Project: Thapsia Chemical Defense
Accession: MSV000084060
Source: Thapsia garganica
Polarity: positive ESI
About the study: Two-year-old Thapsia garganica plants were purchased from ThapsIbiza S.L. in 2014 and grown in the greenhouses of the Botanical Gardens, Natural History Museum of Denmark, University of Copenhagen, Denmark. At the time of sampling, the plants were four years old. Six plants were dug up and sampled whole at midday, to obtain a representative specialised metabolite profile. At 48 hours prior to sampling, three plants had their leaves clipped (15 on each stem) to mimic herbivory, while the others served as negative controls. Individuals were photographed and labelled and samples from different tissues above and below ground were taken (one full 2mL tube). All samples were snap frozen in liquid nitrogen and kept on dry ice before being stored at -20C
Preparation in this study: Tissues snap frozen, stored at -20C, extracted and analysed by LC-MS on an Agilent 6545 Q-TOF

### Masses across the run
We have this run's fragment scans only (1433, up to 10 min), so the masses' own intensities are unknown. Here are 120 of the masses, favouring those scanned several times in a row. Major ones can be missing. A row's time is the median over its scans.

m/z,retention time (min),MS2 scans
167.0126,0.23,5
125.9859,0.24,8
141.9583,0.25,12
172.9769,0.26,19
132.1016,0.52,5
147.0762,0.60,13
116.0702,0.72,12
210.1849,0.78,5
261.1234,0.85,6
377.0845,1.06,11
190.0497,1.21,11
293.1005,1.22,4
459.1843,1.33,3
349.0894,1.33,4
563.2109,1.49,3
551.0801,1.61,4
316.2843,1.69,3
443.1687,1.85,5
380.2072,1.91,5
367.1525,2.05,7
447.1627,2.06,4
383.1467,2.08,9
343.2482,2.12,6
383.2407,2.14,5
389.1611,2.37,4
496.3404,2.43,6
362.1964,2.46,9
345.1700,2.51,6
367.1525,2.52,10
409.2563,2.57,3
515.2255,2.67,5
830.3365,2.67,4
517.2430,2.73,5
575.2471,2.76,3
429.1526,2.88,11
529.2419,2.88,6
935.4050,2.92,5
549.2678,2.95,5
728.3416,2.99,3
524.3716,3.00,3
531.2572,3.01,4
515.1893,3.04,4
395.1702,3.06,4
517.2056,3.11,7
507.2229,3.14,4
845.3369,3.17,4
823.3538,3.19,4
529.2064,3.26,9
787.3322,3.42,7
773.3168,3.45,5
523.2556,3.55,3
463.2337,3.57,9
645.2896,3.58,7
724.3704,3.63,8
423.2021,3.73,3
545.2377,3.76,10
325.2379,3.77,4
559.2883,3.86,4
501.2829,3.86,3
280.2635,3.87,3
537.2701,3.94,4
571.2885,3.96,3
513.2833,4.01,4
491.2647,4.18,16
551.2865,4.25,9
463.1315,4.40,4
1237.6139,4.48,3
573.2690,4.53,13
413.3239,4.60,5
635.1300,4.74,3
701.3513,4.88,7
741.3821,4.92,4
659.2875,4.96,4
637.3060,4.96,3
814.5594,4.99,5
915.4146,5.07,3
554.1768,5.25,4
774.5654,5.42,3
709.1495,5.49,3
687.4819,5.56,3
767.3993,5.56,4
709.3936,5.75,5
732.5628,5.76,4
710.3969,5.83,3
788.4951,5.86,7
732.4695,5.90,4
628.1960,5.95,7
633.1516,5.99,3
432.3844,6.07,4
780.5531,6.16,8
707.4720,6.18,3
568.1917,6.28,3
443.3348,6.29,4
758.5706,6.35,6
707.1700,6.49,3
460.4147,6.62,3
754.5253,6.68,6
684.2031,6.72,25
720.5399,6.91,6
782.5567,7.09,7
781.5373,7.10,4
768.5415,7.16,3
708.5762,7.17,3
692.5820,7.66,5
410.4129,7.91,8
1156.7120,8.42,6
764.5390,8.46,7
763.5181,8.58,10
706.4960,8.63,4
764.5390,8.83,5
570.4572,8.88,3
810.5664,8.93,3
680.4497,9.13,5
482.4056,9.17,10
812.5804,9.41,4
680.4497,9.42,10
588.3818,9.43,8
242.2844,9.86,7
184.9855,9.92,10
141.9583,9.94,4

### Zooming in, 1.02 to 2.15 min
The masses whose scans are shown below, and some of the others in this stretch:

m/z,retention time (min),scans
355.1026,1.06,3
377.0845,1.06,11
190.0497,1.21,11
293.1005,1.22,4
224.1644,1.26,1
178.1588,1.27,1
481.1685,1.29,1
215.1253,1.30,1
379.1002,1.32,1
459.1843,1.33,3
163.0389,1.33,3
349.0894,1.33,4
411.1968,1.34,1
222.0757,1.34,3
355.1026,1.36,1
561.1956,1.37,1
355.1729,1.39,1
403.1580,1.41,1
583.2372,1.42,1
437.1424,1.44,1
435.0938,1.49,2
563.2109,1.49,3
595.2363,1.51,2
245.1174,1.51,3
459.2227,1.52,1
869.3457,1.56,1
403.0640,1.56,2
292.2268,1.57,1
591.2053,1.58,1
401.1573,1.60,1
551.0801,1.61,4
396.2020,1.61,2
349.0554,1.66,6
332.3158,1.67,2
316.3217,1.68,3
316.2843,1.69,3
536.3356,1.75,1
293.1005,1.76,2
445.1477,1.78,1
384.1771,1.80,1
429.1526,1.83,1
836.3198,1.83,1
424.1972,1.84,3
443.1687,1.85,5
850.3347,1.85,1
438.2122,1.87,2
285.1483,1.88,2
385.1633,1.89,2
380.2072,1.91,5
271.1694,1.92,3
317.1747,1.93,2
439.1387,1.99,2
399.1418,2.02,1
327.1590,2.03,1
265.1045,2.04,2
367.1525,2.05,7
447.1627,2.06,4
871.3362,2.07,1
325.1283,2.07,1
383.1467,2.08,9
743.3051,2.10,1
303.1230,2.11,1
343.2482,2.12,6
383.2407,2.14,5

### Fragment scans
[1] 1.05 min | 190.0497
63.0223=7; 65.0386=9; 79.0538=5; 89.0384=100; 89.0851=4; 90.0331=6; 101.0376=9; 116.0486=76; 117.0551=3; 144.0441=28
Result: Kynurenic acid, C10H7NO3, [M+H]+, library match (level 2). SMILES O=C(O)c1cc(O)c2ccccc2n1. (Quinolines and derivatives).
Peak formulas, by exact mass:
144.0441 = C9H6NO+
116.0486 = C8H6N+
101.0376 = C8H5+
90.0331 = C6H4N+
89.0384 = C7H5+
65.0386 = C5H5+
63.0223 = C5H3+

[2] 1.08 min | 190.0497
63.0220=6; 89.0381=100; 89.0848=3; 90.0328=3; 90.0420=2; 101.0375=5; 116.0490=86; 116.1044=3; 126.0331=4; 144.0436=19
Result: Level 2: Kynurenic acid | C10H7NO3 | [M+H]+ | O=C(O)c1cc(O)c2ccccc2n1. Compound class: Organoheterocyclic compounds > Quinolines and derivatives.
Peak formulas, by exact mass:
144.0436 = C9H6NO+
116.0490 = C8H6N+
101.0375 = C8H5+
90.0328 = C6H4N+
89.0381 = C7H5+
63.0220 = C5H3+

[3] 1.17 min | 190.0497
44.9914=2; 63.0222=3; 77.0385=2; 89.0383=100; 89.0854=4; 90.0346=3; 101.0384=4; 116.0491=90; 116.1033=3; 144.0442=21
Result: [M+H]+, C10H7NO3, O=C(O)c1cc(O)c2ccccc2n1, Kynurenic acid [level 2]. Class: Quinolines and derivatives.
Peak formulas, by exact mass:
144.0442 = C9H6NO+
116.0491 = C8H6N+
101.0384 = C8H5+
90.0346 = C6H4N+
89.0383 = C7H5+
63.0222 = C5H3+

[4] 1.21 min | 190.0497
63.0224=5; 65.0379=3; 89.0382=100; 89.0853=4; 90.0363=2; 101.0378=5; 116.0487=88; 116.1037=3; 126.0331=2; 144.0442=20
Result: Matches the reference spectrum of Kynurenic acid. Formula C10H7NO3, ion [M+H]+, structure O=C(O)c1cc(O)c2ccccc2n1. Compound class: Quinolines and derivatives.
Peak formulas, by exact mass:
144.0442 = C9H6NO+
116.0487 = C8H6N+
101.0378 = C8H5+
89.0382 = C7H5+
65.0379 = C5H5+
63.0224 = C5H3+

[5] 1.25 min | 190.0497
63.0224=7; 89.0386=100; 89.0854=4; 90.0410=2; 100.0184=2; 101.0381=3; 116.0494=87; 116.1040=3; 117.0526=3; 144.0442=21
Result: Level 2: Kynurenic acid | C10H7NO3 | [M+H]+ | O=C(O)c1cc(O)c2ccccc2n1. Compound class: Quinolines and derivatives.
Peak formulas, by exact mass:
144.0442 = C9H6NO+
116.0494 = C8H6N+
101.0381 = C8H5+
89.0386 = C7H5+
63.0224 = C5H3+

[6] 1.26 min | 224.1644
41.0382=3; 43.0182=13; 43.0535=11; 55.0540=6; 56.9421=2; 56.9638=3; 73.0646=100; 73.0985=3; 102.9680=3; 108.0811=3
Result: The ion is C13H22NO2+. (p = 0.98).
Peak formulas, by exact mass:
73.0646 = C4H9O+
55.0540 = C4H7+
43.0535 = C3H7+
43.0182 = C2H3O+

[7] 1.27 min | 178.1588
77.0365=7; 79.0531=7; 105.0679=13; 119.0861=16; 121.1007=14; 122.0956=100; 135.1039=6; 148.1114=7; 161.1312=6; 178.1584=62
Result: C12H20N+; most likely C12H19N as [M+H]+. No structure assigned. (p = 0.86).
Peak formulas, by exact mass:
178.1584 = C12H20N+ (precursor)
161.1312 = C12H17+
148.1114 = C10H14N+
122.0956 = C8H12N+
121.1007 = C9H13+
119.0861 = C9H11+
79.0531 = C6H7+

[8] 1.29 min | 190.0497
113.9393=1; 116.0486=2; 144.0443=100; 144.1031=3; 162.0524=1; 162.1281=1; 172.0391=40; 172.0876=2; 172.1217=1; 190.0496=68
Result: The ion is C10H8NO3+. (p = 1.00).
Peak formulas, by exact mass:
190.0496 = C10H8NO3+ (precursor)
172.0391 = C10H6NO2+
144.0443 = C9H6NO+

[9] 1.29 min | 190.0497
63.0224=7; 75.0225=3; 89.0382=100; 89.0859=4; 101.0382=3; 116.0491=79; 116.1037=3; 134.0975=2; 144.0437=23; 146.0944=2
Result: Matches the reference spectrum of Kynurenic acid. Formula C10H7NO3, ion [M+H]+, structure O=C(O)c1cc(O)c2ccccc2n1. (Organoheterocyclic compounds > Quinolines and derivatives).
Peak formulas, by exact mass:
144.0437 = C9H6NO+
116.0491 = C8H6N+
101.0382 = C8H5+
89.0382 = C7H5+
63.0224 = C5H3+

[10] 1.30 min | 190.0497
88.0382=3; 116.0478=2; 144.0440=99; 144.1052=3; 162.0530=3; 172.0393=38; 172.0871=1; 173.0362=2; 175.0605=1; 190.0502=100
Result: The ion is C10H8NO3+. (p = 1.00).
Peak formulas, by exact mass:
190.0502 = C10H8NO3+ (precursor)
172.0393 = C10H6NO2+
144.0440 = C9H6NO+

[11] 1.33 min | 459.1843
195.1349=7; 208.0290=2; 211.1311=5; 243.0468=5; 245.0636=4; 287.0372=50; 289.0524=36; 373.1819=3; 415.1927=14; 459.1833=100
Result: C19H32NaO11+; most likely C19H32O11 as [M+Na]+. No structure assigned. (p = 0.98).
Peak formulas, by exact mass:
459.1833 = C19H32NaO11+ (precursor)
415.1927 = C18H32NaO9+
373.1819 = C16H30NaO8+
289.0524 = C9H14NaO9+
287.0372 = C9H12NaO9+
243.0468 = C8H12NaO7+
195.1349 = C10H20NaO2+

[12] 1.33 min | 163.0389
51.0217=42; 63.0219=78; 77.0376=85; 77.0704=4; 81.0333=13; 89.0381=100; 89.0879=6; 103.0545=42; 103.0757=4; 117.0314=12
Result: C9H7O3+; most likely C9H6O3 as [M+H]+. No structure assigned. (p = 0.96).
Peak formulas, by exact mass:
89.0381 = C7H5+
81.0333 = C5H5O+
77.0376 = C6H5+
63.0219 = C5H3+

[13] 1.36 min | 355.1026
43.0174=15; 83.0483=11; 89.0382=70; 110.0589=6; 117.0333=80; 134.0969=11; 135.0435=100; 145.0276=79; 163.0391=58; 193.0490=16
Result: Tentative: Chlorogenic Acid (C16H18O9, [M+H]+), O=C(C=Cc1ccc(O)c(O)c1)OC1CC(O)(C(=O)O)CC(O)C1O, or a close isomer. The spectrum does not separate it from Cryptochlorogenic acid (O=C(C=Cc1ccc(O)c(O)c1)OC1C(O)CC(O)(C(=O)O)CC1O). (Organooxygen compounds).
Peak formulas, by exact mass:
163.0391 = C9H7O3+
145.0276 = C9H5O2+
135.0435 = C8H7O2+
117.0333 = C8H5O+
89.0382 = C7H5+
83.0483 = C5H7O+

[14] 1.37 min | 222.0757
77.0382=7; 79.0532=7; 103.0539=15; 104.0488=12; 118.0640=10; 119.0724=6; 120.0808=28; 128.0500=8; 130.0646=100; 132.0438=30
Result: The ion is C11H12NO4+. (p = 1.00).
Peak formulas, by exact mass:
132.0438 = C8H6NO+
130.0646 = C9H8N+
128.0500 = C9H6N+
120.0808 = C8H10N+
118.0640 = C8H8N+
104.0488 = C7H6N+
103.0539 = C8H7+
79.0532 = C6H7+
77.0382 = C6H5+

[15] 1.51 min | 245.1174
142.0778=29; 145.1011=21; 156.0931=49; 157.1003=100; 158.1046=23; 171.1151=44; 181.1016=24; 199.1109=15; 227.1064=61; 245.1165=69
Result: The ion is C15H17O3+. (p = 1.00).
Peak formulas, by exact mass:
245.1165 = C15H17O3+ (precursor)
227.1064 = C15H15O2+
199.1109 = C14H15O+
181.1016 = C14H13+
157.1003 = C12H13+
156.0931 = C12H12+•
145.1011 = C11H13+
142.0778 = C11H10+•

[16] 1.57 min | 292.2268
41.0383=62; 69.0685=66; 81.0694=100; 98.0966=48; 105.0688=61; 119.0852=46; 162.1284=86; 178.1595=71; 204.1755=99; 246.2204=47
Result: The ion is C18H30NO2+.

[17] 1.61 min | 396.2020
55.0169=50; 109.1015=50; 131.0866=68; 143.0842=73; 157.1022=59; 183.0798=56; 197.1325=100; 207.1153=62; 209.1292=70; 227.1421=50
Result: The ion is C20H30NO7+. (p = 0.97).
Peak formulas, by exact mass:
227.1421 = C16H19O+
207.1153 = C16H15+
197.1325 = C15H17+
183.0798 = C13H11O+
109.1015 = C8H13+
55.0169 = C3H3O+

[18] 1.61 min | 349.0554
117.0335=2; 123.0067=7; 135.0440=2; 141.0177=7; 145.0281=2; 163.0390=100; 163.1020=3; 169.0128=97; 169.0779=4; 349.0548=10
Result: The ion is C16H13O9+. (p = 0.91).
Peak formulas, by exact mass:
349.0548 = C16H13O9+ (precursor)
169.0128 = C7H5O5+
163.0390 = C9H7O3+
141.0177 = C6H5O4+

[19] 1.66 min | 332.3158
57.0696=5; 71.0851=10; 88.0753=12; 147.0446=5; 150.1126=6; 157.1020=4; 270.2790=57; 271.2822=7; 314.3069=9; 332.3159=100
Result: The ion is C19H42NO3+. (p = 0.92).
Peak formulas, by exact mass:
332.3159 = C19H42NO3+ (precursor)
270.2790 = C17H36NO+
150.1126 = C6H16NO3+
88.0753 = C4H10NO+
71.0851 = C5H11+
57.0696 = C4H9+

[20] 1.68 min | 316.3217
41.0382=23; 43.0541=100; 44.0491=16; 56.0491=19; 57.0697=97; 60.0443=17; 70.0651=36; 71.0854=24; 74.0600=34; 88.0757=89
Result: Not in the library, but it fragments like 2,2'-(Tetradecylimino)diethanol (CCCCCCCCCCCCCCN(CCO)CCO) offset by +14.0157 = +CH2. (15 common, 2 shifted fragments) That gives C19H41NO2 ([M+H]+). Likely change: one more CH2 (methylated form or homolog). Treat the relationship as a lead only.
Peak formulas, by exact mass:
88.0757 = C4H10NO+
74.0600 = C3H8NO+
71.0854 = C5H11+
70.0651 = C4H8N+
60.0443 = C2H6NO+
57.0697 = C4H9+
56.0491 = C3H6N+
44.0491 = C2H6N+
43.0541 = C3H7+
41.0382 = C3H5+

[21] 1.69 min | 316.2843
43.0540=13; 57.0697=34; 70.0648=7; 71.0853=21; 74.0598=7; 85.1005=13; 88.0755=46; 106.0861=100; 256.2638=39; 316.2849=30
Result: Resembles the [M+H]+ spectrum of Thr-C14:0 (CCCCCCCCCCCCCC(=O)NC(C(=O)O)C(C)O, m/z 330.2639); the precursor differs by +H2 -O. (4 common, 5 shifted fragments) Formula C18H37NO3, [M+H]+. The formula is firmer than the structure.
Peak formulas, by exact mass:
316.2849 = C18H38NO3+ (precursor)
106.0861 = C4H12NO2+
88.0755 = C4H10NO+
85.1005 = C6H13+
74.0598 = C3H8NO+
71.0853 = C5H11+
70.0648 = C4H8N+
57.0697 = C4H9+

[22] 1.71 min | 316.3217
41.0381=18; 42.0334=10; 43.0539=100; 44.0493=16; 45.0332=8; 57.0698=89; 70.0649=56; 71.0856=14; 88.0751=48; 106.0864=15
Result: C19H42NO2+; most likely C19H41NO2 as [M+H]+. No structure assigned. (p = 0.94). Class: Organonitrogen compounds.
Structure candidates for C19H41NO2 [M+H]+, most likely first:
0.44 2-[2-hydroxyethyl(pentadecyl)amino]ethanol, CCCCCCCCCCCCCCCN(CCO)CCO
0.04 2-[2-hydroxyethyl(13-methyltetradecyl)amino]ethanol, CC(C)CCCCCCCCCCCCN(CCO)CCO
0.52 something else
Peak formulas, by exact mass:
106.0864 = C4H12NO2+
88.0751 = C4H10NO+
71.0856 = C5H11+
70.0649 = C4H8N+
57.0698 = C4H9+
45.0332 = C2H5O+
44.0493 = C2H6N+
43.0539 = C3H7+
42.0334 = C2H4N+
41.0381 = C3H5+

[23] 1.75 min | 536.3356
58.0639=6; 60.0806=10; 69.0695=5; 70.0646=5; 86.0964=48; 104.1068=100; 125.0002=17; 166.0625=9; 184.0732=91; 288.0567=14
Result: Tentatively the lipid LPC 18:2;O (C26H50NO8P, [M+H]+). (p = 0.91).
Peak formulas, by exact mass:
184.0732 = C5H15NO4P+
166.0625 = C5H13NO3P+
125.0002 = C2H6O4P+
104.1068 = C5H14NO+
86.0964 = C5H12N+
70.0646 = C4H8N+
69.0695 = C5H9+
60.0806 = C3H10N+

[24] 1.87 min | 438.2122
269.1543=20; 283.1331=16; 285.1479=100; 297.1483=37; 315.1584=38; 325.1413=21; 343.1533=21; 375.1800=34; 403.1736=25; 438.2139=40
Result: C22H32NO8+; most likely C22H28O8 as [M+NH4]+. No structure assigned. (p = 0.97).
Peak formulas, by exact mass:
438.2139 = C22H32NO8+ (precursor)
403.1736 = C22H27O7+
375.1800 = C21H27O6+
343.1533 = C20H23O5+
325.1413 = C20H21O4+
315.1584 = C19H23O4+
297.1483 = C19H21O3+
285.1479 = C18H21O3+
269.1543 = C18H21O2+

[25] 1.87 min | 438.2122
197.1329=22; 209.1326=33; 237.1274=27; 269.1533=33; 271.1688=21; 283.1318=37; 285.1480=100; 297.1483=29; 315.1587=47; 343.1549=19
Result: C22H32NO8+; most likely C22H28O8 as [M+NH4]+. No structure assigned. (p = 0.96).
Peak formulas, by exact mass:
343.1549 = C20H23O5+
315.1587 = C19H23O4+
297.1483 = C19H21O3+
285.1480 = C18H21O3+
271.1688 = C18H23O2+
269.1533 = C18H21O2+
237.1274 = C17H17O+
209.1326 = C16H17+
197.1329 = C15H17+

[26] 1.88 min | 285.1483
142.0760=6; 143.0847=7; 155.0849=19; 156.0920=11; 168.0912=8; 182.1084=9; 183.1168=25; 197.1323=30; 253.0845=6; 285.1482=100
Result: The ion is C18H21O3+. (p = 0.92).
Peak formulas, by exact mass:
285.1482 = C18H21O3+ (precursor)
197.1323 = C15H17+
183.1168 = C14H15+
182.1084 = C14H14+•
155.0849 = C12H11+
143.0847 = C11H11+

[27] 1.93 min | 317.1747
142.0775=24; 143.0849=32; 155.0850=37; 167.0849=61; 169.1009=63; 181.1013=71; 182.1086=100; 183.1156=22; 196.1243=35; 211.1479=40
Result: The ion is C19H25O4+. (p = 0.99).
Peak formulas, by exact mass:
211.1479 = C16H19+
196.1243 = C15H16+•
183.1156 = C14H15+
182.1086 = C14H14+•
181.1013 = C14H13+
169.1009 = C13H13+
167.0849 = C13H11+
155.0850 = C12H11+
143.0849 = C11H11+
142.0775 = C11H10+•

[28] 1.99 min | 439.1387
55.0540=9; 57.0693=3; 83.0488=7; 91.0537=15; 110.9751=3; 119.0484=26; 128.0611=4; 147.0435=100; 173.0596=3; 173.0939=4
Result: The ion is C24H23O8+. (p = 0.98).
Peak formulas, by exact mass:
147.0435 = C9H7O2+
119.0484 = C8H7O+
91.0537 = C7H7+
83.0488 = C5H7O+
55.0540 = C4H7+

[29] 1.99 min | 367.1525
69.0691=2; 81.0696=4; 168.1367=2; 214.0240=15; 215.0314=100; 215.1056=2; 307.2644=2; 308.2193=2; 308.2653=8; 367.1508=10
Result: C20H24NaO5+; most likely C20H24O5 as [M+Na]+. No structure assigned. (p = 0.95). Class: Coumarins and derivatives.
Structure candidates for C20H24O5 [M+Na]+, most likely first:
0.08 COc1cc2ccc(=O)oc2cc1OCC=C(C)CCC=C(C)CO
0.04 C=C(C)C(O)CCC(C)=CCOc1cc2oc(=O)ccc2cc1OC
0.03 COc1c(OCC=C(C)CCC2OC2(C)C)ccc2ccc(=O)oc12
0.85 something else
Peak formulas, by exact mass:
367.1508 = C20H24NaO5+ (precursor)
215.0314 = C10H8NaO4+
214.0240 = C10H7NaO4+•
81.0696 = C6H9+

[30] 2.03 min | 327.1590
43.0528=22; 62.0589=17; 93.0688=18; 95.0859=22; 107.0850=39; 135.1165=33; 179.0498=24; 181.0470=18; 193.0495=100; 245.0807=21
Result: The ion is C20H23O4+. (p = 0.97).
Peak formulas, by exact mass:
245.0807 = C14H13O4+
193.0495 = C10H9O4+
135.1165 = C10H15+
107.0850 = C8H11+
95.0859 = C7H11+
93.0688 = C7H9+

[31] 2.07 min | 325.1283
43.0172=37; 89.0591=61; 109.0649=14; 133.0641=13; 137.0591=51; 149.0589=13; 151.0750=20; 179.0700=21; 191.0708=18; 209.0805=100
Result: C16H21O7+; most likely C16H20O7 as [M+H]+. No structure assigned. (p = 0.92).
Structure candidates for C16H20O7 [M+H]+, most likely first:
0.13 COc1cc(C(O)C(C)OC(=O)C2(C)OC2C)cc2c1OCO2 (in silico)
0.87 something else
Peak formulas, by exact mass:
209.0805 = C11H13O4+
191.0708 = C11H11O3+
179.0700 = C10H11O3+
151.0750 = C9H11O2+
149.0589 = C9H9O2+
137.0591 = C8H9O2+
133.0641 = C9H9O+
109.0649 = C7H9O+
89.0591 = C4H9O2+
43.0172 = C2H3O+

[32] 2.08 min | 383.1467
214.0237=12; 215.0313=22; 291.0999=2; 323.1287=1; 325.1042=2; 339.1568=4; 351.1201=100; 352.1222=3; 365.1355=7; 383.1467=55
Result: C20H24NaO6+; most likely C20H24O6 as [M+Na]+. No structure assigned. (p = 0.97).
Peak formulas, by exact mass:
383.1467 = C20H24NaO6+ (precursor)
365.1355 = C20H22NaO5+
351.1201 = C19H20NaO5+
215.0313 = C10H8NaO4+
214.0237 = C10H7NaO4+•

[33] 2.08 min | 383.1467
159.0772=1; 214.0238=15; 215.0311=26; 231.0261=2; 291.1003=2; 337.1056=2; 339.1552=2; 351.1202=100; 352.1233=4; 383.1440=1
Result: C20H24NaO6+; most likely C20H24O6 as [M+Na]+. No structure assigned. (p = 0.97).
Peak formulas, by exact mass:
383.1440 = C20H24NaO6+ (precursor)
351.1202 = C19H20NaO5+
215.0311 = C10H8NaO4+
214.0238 = C10H7NaO4+•

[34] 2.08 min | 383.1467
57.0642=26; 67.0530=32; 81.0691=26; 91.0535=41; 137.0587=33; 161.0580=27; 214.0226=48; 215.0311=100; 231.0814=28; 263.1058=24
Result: C20H24NaO6+; most likely C20H24O6 as [M+Na]+. No structure assigned. (p = 0.93).
Structure candidates for C20H24O6 [M+Na]+, most likely first:
0.07 C=C(C)C(O)CCC(=C)C(O)COc1ccc2ccc(=O)oc2c1OC
0.04 COc1c(OCC=C(C)CC=CC(C)(C)OO)ccc2ccc(=O)oc12
0.89 something else
Peak formulas, by exact mass:
263.1058 = C18H15O2+
215.0311 = C10H8NaO4+
214.0226 = C10H7NaO4+•
137.0587 = C8H9O2+
91.0535 = C7H7+
81.0691 = C6H9+

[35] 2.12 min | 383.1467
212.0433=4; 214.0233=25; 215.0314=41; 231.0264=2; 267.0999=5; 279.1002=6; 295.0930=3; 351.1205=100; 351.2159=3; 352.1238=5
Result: C20H24NaO6+; most likely C20H24O6 as [M+Na]+. No structure assigned. (p = 0.96).
Peak formulas, by exact mass:
351.1205 = C19H20NaO5+
279.1002 = C18H15O3+
215.0314 = C10H8NaO4+
214.0233 = C10H7NaO4+•

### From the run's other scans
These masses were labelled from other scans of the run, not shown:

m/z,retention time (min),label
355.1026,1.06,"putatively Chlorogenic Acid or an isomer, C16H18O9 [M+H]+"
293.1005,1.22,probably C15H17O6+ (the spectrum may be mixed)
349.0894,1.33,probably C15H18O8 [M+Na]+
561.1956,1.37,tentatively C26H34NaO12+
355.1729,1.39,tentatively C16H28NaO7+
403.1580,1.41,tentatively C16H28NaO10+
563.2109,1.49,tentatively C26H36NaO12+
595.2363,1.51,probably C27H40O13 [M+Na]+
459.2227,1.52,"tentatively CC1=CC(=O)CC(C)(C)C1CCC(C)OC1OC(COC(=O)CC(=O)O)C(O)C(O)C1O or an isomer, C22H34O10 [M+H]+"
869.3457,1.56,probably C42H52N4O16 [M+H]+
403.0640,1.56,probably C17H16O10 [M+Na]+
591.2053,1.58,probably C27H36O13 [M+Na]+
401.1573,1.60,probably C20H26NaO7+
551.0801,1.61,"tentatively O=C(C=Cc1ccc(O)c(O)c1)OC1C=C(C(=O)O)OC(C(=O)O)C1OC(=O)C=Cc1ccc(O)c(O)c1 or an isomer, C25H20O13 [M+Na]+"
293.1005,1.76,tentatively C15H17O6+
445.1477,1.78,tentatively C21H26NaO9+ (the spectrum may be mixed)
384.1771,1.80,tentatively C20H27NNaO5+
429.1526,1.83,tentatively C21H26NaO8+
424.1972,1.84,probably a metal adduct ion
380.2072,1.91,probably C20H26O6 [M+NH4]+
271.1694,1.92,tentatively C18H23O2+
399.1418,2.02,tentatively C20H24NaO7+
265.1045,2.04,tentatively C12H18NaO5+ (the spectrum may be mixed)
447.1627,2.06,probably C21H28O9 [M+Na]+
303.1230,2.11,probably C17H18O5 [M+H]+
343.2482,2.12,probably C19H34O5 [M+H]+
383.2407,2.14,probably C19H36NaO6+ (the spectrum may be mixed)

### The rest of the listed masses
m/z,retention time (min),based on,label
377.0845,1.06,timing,probably [M+Na]+ of the molecule that gives 355.1026 (putatively Chlorogenic Acid or an isomer)
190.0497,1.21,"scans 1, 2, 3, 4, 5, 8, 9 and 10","putatively Kynurenic acid, C10H7NO3 [M+H]+"
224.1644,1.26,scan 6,C13H22NO2+
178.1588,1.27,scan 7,probably C12H19N [M+H]+
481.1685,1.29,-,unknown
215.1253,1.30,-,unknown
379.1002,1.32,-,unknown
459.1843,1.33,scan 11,probably C19H32O11 [M+Na]+
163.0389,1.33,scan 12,probably C9H6O3 [M+H]+
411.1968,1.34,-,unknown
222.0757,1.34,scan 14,C11H12NO4+
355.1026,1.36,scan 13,"tentatively Chlorogenic Acid or an isomer, C16H18O9 [M+H]+"
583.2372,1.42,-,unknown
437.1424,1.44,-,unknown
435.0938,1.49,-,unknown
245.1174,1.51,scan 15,C15H17O3+
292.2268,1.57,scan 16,probably C18H30NO2+
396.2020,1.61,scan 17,C20H30NO7+
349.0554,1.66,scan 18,C16H13O9+
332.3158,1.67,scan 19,C19H42NO3+
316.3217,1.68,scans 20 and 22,probably C19H41NO2 [M+H]+
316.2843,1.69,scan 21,probably C18H37NO3 [M+H]+
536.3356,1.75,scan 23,"tentatively LPC 18:2;O, C26H50NO8P [M+H]+"
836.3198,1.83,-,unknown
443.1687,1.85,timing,probably [M+Na]+ of the molecule that gives 438.2122 (C22H28O8)
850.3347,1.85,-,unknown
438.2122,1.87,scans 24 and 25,probably C22H28O8 [M+NH4]+
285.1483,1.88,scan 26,C18H21O3+
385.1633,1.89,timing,probably [M+Na]+ of the molecule that gives 380.2072 (C20H26O6)
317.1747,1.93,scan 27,C19H25O4+
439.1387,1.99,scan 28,C24H23O8+
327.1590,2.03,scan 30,C20H23O4+
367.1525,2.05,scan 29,probably C20H24O5 [M+Na]+
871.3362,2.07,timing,probably [2M+Na]+ of the molecule that gives 447.1627 (C21H28O9)
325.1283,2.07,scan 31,probably C16H20O7 [M+H]+
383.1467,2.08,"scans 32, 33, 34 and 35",probably C20H24O6 [M+Na]+
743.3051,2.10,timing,probably [2M+Na]+ of the molecule that gives 383.1467 (C20H24O6)

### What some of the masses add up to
- At 1.06 min, 2 masses probably come from one molecule, putatively Chlorogenic Acid or an isomer (C16H18O9): 355.1026 [M+H]+ and 377.0845 [M+Na]+.
- At 1.87 min, 2 masses probably come from one molecule, C22H28O8: 438.2122 [M+NH4]+ and 443.1687 [M+Na]+.
- At 1.91 min, 2 masses probably come from one molecule, C20H26O6: 380.2072 [M+NH4]+ and 385.1633 [M+Na]+.
- At 2.06 min, 2 masses probably come from one molecule, C21H28O9: 447.1627 [M+Na]+ and 871.3362 [2M+Na]+.
- At 2.08 min, 2 masses probably come from one molecule, C20H24O6: 383.1467 [M+Na]+ and 743.3051 [2M+Na]+.